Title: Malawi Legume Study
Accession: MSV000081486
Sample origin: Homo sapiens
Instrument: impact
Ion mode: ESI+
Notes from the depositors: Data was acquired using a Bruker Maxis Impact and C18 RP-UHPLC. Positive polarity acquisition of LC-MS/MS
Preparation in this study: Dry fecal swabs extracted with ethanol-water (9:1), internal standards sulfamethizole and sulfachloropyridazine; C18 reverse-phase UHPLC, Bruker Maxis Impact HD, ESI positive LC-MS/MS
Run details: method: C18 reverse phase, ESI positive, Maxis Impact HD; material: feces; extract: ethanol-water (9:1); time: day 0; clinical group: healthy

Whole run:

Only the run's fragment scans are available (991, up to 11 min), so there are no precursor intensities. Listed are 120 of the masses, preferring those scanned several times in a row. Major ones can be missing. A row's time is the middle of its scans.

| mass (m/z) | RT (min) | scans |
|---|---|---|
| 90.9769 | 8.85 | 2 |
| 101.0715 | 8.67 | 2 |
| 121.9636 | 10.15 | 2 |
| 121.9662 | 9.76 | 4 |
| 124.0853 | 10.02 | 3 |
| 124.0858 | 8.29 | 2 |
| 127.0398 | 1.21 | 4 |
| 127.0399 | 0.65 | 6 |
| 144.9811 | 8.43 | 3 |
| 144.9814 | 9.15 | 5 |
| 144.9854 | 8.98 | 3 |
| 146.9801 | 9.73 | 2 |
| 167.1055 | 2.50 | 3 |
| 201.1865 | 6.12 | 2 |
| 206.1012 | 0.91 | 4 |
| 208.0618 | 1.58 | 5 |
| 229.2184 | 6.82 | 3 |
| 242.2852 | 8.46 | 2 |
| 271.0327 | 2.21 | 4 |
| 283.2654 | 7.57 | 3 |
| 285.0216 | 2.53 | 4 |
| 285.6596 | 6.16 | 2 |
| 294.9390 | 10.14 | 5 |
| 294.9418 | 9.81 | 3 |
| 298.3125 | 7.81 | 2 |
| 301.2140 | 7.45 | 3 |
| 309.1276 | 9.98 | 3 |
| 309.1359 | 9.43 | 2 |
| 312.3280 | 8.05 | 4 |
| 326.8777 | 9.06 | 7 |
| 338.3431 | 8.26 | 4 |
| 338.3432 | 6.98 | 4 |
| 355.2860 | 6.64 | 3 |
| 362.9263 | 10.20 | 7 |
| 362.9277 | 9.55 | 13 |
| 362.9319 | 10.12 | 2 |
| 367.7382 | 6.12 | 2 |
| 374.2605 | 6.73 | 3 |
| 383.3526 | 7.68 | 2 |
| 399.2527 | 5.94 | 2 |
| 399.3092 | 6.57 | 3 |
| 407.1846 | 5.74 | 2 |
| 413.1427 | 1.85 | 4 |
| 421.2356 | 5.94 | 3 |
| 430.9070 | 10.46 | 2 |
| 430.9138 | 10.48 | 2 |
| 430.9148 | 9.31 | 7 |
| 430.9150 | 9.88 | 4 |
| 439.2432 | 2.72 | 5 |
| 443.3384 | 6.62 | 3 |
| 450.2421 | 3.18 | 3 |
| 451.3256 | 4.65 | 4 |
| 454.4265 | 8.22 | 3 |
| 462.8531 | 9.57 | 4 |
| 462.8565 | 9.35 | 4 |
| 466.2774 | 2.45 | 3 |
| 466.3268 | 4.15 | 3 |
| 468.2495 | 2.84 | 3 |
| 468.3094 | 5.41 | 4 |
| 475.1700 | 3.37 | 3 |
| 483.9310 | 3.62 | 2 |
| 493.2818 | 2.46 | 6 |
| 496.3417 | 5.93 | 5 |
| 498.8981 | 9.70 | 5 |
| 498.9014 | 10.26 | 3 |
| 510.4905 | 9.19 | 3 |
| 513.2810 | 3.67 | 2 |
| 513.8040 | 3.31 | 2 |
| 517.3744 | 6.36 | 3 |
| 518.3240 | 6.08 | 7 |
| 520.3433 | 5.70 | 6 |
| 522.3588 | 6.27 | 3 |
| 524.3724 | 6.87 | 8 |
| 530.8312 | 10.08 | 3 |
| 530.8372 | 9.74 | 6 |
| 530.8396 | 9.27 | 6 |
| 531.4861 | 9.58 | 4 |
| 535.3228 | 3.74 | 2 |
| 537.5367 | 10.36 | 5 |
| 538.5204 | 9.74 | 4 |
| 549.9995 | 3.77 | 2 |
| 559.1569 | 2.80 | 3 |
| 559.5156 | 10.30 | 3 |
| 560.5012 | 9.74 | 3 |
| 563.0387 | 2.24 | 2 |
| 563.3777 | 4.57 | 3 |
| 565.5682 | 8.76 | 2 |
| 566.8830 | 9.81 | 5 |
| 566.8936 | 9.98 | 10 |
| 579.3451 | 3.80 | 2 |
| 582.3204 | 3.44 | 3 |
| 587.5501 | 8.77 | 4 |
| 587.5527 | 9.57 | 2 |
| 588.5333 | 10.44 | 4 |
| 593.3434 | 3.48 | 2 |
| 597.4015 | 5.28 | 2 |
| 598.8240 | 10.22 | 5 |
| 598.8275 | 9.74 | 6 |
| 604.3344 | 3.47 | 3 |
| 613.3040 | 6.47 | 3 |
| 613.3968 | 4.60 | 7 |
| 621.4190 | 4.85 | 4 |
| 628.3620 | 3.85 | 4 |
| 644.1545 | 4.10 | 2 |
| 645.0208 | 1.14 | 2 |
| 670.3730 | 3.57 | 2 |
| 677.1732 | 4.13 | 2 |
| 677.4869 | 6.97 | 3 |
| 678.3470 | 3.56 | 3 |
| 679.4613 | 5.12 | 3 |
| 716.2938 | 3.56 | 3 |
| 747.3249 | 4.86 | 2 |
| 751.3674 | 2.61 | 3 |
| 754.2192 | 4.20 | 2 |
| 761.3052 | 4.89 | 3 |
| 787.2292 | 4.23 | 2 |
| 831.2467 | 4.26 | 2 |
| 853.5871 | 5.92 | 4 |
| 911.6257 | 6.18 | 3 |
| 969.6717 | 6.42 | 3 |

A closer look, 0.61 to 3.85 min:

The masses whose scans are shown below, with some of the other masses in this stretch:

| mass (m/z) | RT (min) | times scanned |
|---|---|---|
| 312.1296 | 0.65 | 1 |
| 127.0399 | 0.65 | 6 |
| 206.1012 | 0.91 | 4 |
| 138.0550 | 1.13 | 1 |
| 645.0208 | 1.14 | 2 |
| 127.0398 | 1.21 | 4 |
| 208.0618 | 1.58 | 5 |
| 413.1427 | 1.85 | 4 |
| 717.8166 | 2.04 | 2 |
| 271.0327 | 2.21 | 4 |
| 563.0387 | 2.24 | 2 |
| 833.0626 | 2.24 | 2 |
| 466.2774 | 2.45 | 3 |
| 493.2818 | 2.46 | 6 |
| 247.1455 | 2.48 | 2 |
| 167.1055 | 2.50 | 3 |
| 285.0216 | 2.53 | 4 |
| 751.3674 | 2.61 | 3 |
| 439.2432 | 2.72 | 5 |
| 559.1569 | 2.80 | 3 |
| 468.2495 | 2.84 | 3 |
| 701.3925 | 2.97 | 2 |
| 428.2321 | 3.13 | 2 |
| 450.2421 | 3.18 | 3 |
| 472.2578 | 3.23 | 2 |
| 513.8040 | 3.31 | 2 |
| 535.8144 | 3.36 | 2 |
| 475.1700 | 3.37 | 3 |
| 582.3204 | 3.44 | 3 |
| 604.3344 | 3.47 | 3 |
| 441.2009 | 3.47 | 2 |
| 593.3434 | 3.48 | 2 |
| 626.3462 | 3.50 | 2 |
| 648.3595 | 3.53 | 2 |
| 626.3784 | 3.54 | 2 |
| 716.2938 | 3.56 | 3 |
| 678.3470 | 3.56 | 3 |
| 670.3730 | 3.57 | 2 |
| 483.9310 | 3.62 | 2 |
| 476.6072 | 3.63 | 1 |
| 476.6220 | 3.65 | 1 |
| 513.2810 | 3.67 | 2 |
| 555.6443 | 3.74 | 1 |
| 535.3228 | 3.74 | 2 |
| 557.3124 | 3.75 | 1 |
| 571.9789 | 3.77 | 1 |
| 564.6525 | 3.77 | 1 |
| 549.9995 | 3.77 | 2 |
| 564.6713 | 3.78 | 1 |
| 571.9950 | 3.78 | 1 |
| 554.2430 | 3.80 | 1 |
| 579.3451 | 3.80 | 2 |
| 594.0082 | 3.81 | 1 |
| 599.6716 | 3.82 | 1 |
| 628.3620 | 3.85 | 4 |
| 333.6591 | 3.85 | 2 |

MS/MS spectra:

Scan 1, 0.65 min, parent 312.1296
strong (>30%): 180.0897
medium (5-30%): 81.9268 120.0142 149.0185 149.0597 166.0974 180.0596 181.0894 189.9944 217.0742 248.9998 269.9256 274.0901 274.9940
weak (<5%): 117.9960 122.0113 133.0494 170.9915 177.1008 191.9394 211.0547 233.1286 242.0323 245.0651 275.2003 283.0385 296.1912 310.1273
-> Ion C12H18N5O5+, likely [M+H]+ of C12H17N5O5; structure open. This scan alone may not settle the call. Confidence 0.73.
Candidates for C12H17N5O5 [M+H]+, with the chance of each:
- N2,N2-Dimethylguanosine, CN(C)c1nc2c(ncn2C2OC(CO)C(O)C2O)c(=O)[nH]1: 0.35
- other: 0.65
Fragment ions:
- 149.0185 C3H5N2O5+
- 149.0597 C9H9O2+
- 166.0974 C8H12N3O+
- 245.0651 C11H9N4O3+

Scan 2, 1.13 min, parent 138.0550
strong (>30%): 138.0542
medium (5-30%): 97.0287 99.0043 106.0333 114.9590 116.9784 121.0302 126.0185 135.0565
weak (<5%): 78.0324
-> Composition C7H8NO2+; not identified further.

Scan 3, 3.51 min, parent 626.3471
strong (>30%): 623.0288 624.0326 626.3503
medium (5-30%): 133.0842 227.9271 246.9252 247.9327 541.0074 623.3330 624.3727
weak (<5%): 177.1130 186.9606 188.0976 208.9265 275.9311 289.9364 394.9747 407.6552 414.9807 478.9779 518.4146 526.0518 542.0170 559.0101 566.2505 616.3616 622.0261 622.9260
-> Tentative composition C30H53NNaO11+. This ion alone may not settle the call. Much of the strong signal is not assigned to this ion.

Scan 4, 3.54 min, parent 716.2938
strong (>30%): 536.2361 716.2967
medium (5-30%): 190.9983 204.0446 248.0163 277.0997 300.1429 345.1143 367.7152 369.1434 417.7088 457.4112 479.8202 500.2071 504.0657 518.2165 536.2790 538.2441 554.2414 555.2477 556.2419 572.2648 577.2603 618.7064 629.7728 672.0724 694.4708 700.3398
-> Mass differences fit C6H10O5 to 554.2414. Ranked ion formulas (unconfirmed): C36H46NO14+, score 0.15. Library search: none.

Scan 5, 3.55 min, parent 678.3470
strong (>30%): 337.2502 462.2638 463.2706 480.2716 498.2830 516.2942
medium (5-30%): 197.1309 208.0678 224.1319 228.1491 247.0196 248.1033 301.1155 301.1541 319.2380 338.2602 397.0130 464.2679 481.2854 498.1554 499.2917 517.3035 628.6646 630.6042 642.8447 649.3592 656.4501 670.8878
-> Tentatively CC(CCC(=O)NCCS(=O)(=O)O)C1CCC2C3C(O)CC4CC(OC5OC(CO)C(O)C(O)C5O)CCC4(C)C3CC(O)C12C or a related isomer (C32H55NO12S, [M+H]+). Confidence 0.52.
Candidates for C32H55NO12S [M+H]+, with the chance of each:
- CC(CCC(=O)NCCS(=O)(=O)O)C1CCC2C3C(O)CC4CC(OC5OC(CO)C(O)C(O)C5O)CCC4(C)C3CC(O)C12C: 0.11
- other: 0.89
Fragment ions:
- 224.1319 C9H22NO3S+
- 337.2502 C24H33O+
- 481.2854 C23H45O8S+
- 498.2830 C29H40NO6+
- 516.2942 C29H42NO7+

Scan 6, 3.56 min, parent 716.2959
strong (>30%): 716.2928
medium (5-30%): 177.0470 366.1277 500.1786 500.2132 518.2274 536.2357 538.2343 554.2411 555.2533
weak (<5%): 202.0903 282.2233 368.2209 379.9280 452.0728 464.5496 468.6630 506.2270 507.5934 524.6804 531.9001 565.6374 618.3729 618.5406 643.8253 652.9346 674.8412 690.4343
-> Mass differences fit C6H10O5 to 554.2411, C6H12O6 to 536.2357. No confident formula. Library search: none.

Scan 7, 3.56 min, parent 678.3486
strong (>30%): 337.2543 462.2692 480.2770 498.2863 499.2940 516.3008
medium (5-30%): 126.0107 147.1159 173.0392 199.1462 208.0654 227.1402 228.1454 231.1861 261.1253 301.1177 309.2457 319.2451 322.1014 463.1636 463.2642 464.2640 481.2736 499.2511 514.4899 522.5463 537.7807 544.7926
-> Tentatively CC(CCC(=O)NCCS(=O)(=O)O)C1CCC2C3C(O)CC4CC(OC5OC(CO)C(O)C(O)C5O)CCC4(C)C3CC(O)C12C or a related isomer (C32H55NO12S, [M+H]+). Confidence 0.51.
Candidates for C32H55NO12S [M+H]+, with the chance of each:
- CC(CCC(=O)NCCS(=O)(=O)O)C1CCC2C3C(O)CC4CC(OC5OC(CO)C(O)C(O)C5O)CCC4(C)C3CC(O)C12C: 0.11
- other: 0.89
Fragment ions:
- 147.1159 C11H15+
- 208.0654 C7H14NO4S+
- 319.2451 C21H35S+
- 462.2692 C22H40NO9+
- 463.1636 C20H31O10S+
- 464.2640 C25H38NO7+
- 481.2736 C30H41O3S+

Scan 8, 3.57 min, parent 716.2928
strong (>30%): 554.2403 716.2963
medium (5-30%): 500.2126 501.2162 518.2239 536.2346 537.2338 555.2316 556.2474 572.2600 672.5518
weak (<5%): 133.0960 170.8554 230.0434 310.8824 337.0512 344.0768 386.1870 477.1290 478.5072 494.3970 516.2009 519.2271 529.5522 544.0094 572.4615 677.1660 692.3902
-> Mass differences fit C6H10O5 to 554.2403. Fragments with one fitting formula: 133.0960 C5H13N2O2+. Ranked ion formulas (unconfirmed): C36H46NO14+, score 0.19. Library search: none.

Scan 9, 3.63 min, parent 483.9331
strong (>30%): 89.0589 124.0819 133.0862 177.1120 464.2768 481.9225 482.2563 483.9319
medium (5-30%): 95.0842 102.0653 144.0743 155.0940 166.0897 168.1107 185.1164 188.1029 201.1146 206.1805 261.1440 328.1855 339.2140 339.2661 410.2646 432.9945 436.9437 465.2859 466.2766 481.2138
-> Fragments with one fitting formula: 102.0653 C3H8N3O+, 89.0589 C4H9O2+. Possible markers: 89.0589 (polyethylene glycol unit). No confident formula. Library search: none.

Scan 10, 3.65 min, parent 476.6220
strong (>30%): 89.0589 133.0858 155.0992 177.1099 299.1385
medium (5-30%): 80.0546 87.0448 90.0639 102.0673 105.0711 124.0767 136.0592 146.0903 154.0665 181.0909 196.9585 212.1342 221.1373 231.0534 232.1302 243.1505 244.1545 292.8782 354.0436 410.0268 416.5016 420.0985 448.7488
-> Fragments with one fitting formula: 124.0767 C7H10NO+, 105.0711 C8H9+, 89.0589 C4H9O2+, 87.0448 C4H7O2+. Possible markers: 89.0589 (polyethylene glycol unit). No confident formula. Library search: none.

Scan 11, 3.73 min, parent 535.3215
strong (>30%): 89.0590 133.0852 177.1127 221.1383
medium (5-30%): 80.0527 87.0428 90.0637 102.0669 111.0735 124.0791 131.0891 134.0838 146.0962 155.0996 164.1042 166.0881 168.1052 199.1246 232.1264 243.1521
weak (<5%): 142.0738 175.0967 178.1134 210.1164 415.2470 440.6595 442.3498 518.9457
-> Fragments with one fitting formula: 146.0962 C10H12N+, 89.0590 C4H9O2+. Possible markers: 89.0590 (polyethylene glycol unit). No confident formula. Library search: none.

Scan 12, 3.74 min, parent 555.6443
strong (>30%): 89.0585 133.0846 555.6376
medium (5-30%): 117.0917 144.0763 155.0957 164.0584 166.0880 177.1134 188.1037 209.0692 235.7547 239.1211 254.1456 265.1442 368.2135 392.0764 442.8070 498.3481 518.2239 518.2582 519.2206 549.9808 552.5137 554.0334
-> Fragments with one fitting formula: 117.0917 C6H13O2+, 89.0585 C4H9O2+. Possible markers: 89.0585 (polyethylene glycol unit). No confident formula. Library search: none.

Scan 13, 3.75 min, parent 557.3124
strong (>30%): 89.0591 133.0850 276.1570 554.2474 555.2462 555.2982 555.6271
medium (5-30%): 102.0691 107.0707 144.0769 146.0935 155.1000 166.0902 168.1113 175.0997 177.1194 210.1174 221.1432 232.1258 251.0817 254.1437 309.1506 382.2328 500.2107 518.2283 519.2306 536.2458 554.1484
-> Fragments with one fitting formula: 107.0707 C4H11O3+, 89.0591 C4H9O2+. Possible markers: 89.0591 (polyethylene glycol unit). No confident formula. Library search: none.

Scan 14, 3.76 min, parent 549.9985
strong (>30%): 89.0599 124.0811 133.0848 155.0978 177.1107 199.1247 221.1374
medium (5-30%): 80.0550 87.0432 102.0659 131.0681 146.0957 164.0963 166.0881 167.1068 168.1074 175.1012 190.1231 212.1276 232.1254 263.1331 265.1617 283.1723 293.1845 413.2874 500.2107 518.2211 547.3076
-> Fragments with one fitting formula: 89.0599 C4H9O2+, 87.0432 C4H7O2+. Possible markers: 89.0599 (polyethylene glycol unit). No confident formula. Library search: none.

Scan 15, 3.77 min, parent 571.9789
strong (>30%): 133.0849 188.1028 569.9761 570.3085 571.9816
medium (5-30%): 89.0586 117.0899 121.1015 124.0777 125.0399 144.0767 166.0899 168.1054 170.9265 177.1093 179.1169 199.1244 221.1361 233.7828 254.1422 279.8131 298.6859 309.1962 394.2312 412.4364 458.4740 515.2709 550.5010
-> Fragments with one fitting formula: 121.1015 C9H13+, 89.0586 C4H9O2+. Possible markers: 89.0586 (polyethylene glycol unit). No confident formula. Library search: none.

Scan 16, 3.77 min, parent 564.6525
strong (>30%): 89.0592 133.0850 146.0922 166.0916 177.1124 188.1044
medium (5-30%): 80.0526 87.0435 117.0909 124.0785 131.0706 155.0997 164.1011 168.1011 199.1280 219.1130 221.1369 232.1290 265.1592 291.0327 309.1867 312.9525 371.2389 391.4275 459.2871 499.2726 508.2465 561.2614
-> Fragments with one fitting formula: 89.0592 C4H9O2+, 87.0435 C4H7O2+. Possible markers: 89.0592 (polyethylene glycol unit). No confident formula. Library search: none.

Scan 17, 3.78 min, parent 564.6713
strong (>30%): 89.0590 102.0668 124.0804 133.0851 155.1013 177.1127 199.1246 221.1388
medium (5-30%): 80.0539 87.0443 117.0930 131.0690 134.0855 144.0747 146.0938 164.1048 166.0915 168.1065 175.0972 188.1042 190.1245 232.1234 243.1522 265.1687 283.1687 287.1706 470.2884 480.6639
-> Fragments with one fitting formula: 89.0590 C4H9O2+, 87.0443 C4H7O2+. Possible markers: 89.0590 (polyethylene glycol unit). No confident formula. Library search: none.

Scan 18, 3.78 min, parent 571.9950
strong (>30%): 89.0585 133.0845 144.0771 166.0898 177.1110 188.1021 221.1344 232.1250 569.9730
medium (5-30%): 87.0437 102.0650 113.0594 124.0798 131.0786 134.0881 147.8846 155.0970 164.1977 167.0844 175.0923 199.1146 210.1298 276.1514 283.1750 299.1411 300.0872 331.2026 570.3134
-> Fragments with one fitting formula: 102.0650 C3H8N3O+, 89.0585 C4H9O2+, 87.0437 C4H7O2+. Possible markers: 89.0585 (polyethylene glycol unit). No confident formula. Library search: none.

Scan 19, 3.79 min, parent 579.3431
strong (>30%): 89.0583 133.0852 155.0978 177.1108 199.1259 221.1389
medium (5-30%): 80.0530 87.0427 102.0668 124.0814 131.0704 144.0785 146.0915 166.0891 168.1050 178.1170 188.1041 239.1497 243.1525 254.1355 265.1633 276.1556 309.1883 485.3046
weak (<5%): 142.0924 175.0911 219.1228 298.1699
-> Tentative composition C28H51O12+. This scan alone may not settle the call. Confidence 0.75.
Fragment ions:
- 131.0704 C6H11O3+
- 133.0852 C6H13O3+
- 177.1108 C8H17O4+
- 219.1228 C10H19O5+
- 221.1389 C10H21O5+
- 239.1497 C10H23O6+
- 265.1633 C12H25O6+

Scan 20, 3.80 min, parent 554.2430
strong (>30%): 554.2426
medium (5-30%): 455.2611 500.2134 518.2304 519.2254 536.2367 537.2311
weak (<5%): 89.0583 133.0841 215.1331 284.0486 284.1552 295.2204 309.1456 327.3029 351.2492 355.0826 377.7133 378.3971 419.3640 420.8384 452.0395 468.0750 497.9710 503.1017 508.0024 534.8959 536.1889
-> Mass differences fit 3 H2O to 500.2134. No confident formula. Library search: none.

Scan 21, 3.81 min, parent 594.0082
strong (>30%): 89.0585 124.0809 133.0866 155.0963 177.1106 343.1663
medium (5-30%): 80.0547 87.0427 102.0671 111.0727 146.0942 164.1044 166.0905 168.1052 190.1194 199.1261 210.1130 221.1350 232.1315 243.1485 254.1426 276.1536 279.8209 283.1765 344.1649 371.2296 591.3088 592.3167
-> Fragments with one fitting formula: 133.0866 C6H13O3+, 89.0585 C4H9O2+. Possible markers: 133.0866 (polyethylene glycol unit), 89.0585 (polyethylene glycol unit). No confident formula. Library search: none.

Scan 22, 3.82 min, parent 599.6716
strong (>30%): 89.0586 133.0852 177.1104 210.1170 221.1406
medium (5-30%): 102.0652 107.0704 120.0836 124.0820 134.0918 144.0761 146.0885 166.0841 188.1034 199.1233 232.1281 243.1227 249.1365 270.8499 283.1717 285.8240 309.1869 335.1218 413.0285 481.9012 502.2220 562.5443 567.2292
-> Fragments with one fitting formula: 144.0761 C5H10N3O2+, 107.0704 C4H11O3+, 102.0652 C3H8N3O+, 89.0586 C4H9O2+. Possible markers: 89.0586 (polyethylene glycol unit). No confident formula. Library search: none.

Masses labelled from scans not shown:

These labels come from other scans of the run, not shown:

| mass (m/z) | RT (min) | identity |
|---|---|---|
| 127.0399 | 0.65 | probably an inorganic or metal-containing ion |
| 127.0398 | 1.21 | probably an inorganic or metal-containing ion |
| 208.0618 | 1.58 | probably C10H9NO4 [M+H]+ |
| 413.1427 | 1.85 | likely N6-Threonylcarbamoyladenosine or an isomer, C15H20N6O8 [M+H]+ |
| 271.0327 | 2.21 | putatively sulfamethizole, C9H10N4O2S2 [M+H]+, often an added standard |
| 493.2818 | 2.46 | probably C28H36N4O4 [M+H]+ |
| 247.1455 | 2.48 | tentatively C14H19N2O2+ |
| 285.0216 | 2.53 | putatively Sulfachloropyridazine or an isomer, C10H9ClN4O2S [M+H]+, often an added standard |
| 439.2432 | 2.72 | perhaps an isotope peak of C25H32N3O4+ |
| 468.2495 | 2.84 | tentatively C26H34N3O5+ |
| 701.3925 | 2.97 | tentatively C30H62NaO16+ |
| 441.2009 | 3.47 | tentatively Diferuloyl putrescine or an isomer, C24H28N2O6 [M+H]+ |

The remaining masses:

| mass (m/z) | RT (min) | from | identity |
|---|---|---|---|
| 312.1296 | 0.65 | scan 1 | probably C12H17N5O5 [M+H]+ |
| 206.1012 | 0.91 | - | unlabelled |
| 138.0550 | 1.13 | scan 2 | probably C7H8NO2+ |
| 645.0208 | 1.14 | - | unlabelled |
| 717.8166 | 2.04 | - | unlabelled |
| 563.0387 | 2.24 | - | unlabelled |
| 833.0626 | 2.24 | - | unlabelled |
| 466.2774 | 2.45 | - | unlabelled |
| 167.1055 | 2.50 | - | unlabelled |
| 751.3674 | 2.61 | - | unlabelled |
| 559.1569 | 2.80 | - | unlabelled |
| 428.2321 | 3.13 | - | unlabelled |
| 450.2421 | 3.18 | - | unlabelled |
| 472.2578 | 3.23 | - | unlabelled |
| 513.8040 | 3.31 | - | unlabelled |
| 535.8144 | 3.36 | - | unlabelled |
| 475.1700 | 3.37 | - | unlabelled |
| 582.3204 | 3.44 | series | probably an ethoxylated polymer, in a series 44.026 Da apart in neutral mass |
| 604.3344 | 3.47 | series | probably an ethoxylated polymer, in a series 44.026 Da apart in neutral mass |
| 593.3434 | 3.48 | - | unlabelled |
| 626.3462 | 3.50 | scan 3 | tentatively C30H53NNaO11+ (the spectrum may be mixed), in a PEG-type series, so probably a contaminant |
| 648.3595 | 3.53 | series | probably an ethoxylated polymer, in a series 44.026 Da apart in neutral mass |
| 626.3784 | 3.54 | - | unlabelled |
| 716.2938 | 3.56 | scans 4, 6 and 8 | unlabelled |
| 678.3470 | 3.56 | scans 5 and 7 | tentatively CC(CCC(=O)NCCS(=O)(=O)O)C1CCC2C3C(O)CC4CC(OC5OC(CO)C(O)C(O)C5O)CCC4(C)C3CC(O)C12C or an isomer, C32H55NO12S [M+H]+ |
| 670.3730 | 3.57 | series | probably an ethoxylated polymer, in a series 44.026 Da apart in neutral mass |
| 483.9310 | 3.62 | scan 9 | unlabelled |
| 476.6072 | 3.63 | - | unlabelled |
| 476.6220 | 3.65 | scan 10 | unlabelled |
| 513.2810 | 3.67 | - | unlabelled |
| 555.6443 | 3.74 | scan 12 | unlabelled |
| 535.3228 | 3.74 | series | probably an ethoxylated polymer, in a series 44.026 Da apart in neutral mass |
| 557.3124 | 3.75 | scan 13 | unlabelled |
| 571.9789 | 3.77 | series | probably an ethoxylated polymer, in a series 44.026 Da apart in neutral mass |
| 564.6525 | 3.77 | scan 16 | unlabelled |
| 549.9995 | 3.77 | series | probably an ethoxylated polymer, in a series 44.026 Da apart in neutral mass |
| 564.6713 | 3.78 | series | probably an ethoxylated polymer, in a series 44.026 Da apart in neutral mass |
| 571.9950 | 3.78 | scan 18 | unlabelled |
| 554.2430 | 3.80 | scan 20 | unlabelled |
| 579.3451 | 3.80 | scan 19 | tentatively C28H51O12+, in a PEG-type series, so probably a contaminant |
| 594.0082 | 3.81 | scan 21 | unlabelled |
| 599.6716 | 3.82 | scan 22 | unlabelled |
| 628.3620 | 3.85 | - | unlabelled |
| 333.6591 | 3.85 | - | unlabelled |